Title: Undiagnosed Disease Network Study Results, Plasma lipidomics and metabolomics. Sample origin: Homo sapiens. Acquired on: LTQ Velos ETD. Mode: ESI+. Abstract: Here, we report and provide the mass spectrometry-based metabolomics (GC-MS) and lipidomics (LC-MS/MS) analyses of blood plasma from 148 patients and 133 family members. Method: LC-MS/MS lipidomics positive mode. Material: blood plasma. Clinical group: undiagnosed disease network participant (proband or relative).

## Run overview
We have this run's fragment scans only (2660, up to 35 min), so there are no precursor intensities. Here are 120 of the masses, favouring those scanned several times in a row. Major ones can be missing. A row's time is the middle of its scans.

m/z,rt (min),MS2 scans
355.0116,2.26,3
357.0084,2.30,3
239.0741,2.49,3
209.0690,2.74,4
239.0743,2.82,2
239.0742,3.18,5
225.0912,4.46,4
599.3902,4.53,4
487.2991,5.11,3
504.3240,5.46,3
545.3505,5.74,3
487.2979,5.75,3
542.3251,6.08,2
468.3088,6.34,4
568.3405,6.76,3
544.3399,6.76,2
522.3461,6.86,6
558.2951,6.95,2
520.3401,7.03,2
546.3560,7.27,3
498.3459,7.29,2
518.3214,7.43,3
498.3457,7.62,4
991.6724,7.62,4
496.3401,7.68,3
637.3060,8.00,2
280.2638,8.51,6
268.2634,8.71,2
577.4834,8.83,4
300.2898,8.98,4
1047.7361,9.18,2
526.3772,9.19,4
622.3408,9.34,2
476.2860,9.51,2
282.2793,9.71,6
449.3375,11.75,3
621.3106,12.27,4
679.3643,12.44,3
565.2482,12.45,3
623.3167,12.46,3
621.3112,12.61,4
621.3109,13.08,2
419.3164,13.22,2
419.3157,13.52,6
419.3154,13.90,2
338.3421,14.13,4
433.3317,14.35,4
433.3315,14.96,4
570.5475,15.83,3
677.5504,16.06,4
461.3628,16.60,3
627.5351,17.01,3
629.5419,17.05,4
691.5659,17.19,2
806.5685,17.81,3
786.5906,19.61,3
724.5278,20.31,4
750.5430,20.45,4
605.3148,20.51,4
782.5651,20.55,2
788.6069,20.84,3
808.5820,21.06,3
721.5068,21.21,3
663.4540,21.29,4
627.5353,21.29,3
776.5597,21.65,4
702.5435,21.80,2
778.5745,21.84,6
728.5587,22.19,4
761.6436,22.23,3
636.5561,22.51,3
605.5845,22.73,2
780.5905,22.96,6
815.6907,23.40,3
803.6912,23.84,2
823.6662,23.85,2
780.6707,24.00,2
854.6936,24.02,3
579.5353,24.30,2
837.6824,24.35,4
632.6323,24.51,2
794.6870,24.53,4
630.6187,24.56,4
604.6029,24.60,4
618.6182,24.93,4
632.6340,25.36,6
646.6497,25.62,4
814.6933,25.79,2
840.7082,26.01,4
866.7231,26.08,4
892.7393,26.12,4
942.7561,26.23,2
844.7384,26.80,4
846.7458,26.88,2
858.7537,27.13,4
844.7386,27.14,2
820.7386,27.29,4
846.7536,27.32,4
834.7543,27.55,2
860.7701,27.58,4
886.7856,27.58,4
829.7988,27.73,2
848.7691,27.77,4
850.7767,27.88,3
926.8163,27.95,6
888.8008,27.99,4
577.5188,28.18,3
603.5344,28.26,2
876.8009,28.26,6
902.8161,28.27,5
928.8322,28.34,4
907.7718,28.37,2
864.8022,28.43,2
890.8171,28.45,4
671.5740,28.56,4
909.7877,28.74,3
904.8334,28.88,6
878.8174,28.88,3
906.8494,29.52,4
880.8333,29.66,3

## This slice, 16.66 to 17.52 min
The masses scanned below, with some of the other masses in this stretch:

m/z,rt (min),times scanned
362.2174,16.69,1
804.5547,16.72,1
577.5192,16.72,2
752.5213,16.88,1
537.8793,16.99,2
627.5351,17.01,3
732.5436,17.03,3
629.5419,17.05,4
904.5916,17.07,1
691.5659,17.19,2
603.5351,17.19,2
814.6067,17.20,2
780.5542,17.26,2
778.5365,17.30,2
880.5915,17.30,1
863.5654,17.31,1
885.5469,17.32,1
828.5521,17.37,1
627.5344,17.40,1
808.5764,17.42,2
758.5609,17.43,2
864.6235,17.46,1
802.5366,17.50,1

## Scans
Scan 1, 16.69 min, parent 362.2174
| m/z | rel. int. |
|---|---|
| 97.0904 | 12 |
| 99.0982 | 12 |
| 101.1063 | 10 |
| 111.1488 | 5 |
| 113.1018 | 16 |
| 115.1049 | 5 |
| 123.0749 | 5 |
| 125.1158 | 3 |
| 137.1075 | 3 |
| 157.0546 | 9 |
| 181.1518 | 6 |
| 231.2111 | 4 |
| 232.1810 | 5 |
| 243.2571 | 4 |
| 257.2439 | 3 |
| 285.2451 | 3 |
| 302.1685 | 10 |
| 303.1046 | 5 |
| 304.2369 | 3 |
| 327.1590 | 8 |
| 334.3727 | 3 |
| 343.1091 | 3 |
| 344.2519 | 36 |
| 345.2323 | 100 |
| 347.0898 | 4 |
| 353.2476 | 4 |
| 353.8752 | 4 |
The ion is C17H32NO7+. This scan alone may not settle the call.

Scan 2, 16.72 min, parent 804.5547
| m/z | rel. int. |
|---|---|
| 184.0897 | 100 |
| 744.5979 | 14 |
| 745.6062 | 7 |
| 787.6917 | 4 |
Tentatively the lipid PC 38:7 (C46H78NO8P, [M+H]+). This scan alone may not settle the call.

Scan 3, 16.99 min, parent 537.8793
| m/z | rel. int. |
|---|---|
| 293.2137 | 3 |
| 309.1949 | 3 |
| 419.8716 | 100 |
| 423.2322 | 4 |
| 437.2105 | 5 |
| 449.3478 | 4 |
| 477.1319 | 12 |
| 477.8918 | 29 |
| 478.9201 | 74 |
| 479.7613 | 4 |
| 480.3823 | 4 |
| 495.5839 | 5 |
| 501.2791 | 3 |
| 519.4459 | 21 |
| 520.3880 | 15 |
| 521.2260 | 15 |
Reads as inorganic or metal-containing ion. This scan alone may not settle the call.

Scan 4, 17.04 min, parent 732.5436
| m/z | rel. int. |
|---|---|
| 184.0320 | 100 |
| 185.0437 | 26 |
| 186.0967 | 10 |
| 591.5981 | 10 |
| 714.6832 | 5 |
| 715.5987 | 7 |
Best ion formula, uncertain: C40H77NO8P+. The selected precursor is its M+2 isotope peak.

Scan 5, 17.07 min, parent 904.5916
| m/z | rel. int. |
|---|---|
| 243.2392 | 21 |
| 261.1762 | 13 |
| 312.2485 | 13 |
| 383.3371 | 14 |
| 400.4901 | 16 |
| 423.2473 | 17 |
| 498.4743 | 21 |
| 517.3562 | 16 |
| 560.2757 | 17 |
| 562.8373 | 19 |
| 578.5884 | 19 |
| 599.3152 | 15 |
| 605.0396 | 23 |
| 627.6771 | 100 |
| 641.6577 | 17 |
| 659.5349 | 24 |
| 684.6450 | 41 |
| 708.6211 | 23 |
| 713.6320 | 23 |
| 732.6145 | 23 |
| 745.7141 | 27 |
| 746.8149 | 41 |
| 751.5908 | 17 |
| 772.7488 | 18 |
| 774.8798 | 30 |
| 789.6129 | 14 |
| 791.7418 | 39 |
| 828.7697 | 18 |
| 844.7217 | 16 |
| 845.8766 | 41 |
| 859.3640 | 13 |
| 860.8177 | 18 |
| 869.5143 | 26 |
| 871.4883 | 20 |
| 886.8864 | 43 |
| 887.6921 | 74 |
Best ion formula, uncertain: C47H87NO13P+.

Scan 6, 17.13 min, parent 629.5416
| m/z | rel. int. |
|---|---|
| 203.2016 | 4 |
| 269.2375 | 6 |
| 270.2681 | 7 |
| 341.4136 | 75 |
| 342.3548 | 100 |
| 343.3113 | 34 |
Best ion formula, uncertain: C41H71O4+. The selected precursor is its M+2 isotope peak.

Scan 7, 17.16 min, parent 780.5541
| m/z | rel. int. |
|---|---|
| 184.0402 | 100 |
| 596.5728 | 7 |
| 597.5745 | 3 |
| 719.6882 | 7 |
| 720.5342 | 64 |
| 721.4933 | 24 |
Neutral losses: C2H4O2 to 720.5342. Assigned product ions: 720.5342 C42H75NO6P+, 184.0402 C11H6NO2+. Likely the lipid PC 36:5 (C44H78NO8P, [M+H]+).

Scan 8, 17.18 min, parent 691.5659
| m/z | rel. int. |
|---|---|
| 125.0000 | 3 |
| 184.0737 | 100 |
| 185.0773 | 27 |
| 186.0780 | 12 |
Reads as inorganic or metal-containing ion. This scan alone may not settle the call.

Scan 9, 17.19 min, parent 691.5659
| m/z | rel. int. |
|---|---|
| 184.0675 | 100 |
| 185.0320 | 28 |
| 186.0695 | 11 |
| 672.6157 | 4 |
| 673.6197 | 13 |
Reads as inorganic or metal-containing ion. This scan alone may not settle the call.

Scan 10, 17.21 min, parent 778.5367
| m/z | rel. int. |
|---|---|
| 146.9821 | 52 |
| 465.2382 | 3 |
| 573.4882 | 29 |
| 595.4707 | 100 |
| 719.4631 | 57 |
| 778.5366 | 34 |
Neutral losses: C3H9N to 719.4631. Best ion formula, uncertain: C42H78NNaO8P+.

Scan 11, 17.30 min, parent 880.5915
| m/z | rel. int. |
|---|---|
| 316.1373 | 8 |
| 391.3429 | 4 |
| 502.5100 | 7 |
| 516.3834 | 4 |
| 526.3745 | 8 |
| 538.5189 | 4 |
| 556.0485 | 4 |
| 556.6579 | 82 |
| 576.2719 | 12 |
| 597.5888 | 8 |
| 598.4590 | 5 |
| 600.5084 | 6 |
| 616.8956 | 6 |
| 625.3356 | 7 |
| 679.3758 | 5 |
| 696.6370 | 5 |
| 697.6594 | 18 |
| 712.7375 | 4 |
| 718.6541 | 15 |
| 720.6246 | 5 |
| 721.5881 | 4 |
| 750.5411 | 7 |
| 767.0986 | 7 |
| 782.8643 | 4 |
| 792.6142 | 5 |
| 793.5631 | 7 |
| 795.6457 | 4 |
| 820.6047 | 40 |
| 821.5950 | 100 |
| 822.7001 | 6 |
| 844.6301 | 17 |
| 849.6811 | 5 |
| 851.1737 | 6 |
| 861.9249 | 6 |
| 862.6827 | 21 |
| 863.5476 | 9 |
Best ion formula, uncertain: C45H87NO13P+.

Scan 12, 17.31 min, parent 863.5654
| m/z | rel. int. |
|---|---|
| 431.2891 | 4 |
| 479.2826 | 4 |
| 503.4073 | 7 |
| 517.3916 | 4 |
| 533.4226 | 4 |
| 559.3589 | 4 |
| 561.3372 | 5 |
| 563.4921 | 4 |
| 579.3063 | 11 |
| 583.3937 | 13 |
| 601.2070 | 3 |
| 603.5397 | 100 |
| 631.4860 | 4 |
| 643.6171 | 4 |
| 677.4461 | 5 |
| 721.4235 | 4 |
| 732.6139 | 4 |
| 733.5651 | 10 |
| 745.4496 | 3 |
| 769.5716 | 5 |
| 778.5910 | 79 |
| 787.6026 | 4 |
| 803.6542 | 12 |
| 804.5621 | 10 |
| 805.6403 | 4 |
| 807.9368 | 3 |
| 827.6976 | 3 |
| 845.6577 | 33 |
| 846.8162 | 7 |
Best ion formula, uncertain: C45H84O13P+.

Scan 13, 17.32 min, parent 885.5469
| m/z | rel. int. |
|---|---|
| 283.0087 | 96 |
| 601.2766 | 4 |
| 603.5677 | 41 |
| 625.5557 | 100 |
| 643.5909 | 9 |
Ion C45H83NaO13P+, likely [M+Na]+ of C45H83O13P; structure open. This scan alone may not settle the call.

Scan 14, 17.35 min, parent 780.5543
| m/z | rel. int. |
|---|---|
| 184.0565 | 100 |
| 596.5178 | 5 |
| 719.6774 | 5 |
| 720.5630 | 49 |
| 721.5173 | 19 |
Best ion formula, uncertain: C44H79NO8P+.

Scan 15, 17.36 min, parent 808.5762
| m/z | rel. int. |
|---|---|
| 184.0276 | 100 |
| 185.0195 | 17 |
Best ion formula, uncertain: C46H81NO8P+. The selected precursor is its M+2 isotope peak.

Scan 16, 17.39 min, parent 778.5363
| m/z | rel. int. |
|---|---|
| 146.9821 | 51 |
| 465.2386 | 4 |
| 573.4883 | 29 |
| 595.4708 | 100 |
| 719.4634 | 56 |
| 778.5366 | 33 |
Neutral losses: C3H9N to 719.4634. Fragment formulas: 719.4634 C39H69NaO8P+, 573.4883 C37H65O4+, 146.9821 C2H5NaO4P+. Best ion formula, uncertain: C42H78NNaO8P+. Class: Glycerophospholipids.

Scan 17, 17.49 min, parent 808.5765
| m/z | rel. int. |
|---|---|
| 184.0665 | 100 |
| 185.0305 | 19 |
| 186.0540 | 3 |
Best ion formula, uncertain: C46H81NO8P+. The selected precursor is its M+2 isotope peak.

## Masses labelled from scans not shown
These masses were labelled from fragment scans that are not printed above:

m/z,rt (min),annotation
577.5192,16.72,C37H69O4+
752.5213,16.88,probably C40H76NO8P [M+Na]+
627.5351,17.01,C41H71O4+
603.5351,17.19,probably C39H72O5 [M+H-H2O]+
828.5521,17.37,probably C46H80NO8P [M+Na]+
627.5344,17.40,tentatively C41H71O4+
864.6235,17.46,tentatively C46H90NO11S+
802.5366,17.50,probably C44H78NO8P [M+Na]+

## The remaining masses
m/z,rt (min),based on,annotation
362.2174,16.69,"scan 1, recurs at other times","probably C17H32NO7+ (perhaps background, or a peak's tail)"
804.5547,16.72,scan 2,"tentatively PC 38:7, C46H78NO8P [M+H]+"
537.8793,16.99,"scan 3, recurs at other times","probably an inorganic or metal-containing ion (perhaps background, or a peak's tail)"
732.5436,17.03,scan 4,perhaps an isotope peak of C40H77NO8P+
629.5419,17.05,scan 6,perhaps an isotope peak of C41H71O4+
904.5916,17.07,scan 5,tentatively C47H87NO13P+
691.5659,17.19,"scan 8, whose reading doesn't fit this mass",not assigned
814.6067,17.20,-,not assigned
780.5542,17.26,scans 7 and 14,"likely PC 36:5, C44H78NO8P [M+H]+"
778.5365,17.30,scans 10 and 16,tentatively C42H78NNaO8P+
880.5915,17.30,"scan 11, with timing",probably [M+NH4]+ of the molecule that gives 885.5469 (C45H83O13P)
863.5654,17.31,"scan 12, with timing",probably [M+H]+ of the molecule that gives 885.5469 (C45H83O13P)
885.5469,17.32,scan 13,probably C45H83O13P [M+Na]+
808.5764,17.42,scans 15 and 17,perhaps an isotope peak of C46H81NO8P+
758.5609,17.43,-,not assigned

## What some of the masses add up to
- At 17.32 min, 3 masses probably come from one molecule, C45H83O13P: 885.5469 [M+Na]+, 863.5654 [M+H]+ and 880.5915 [M+NH4]+.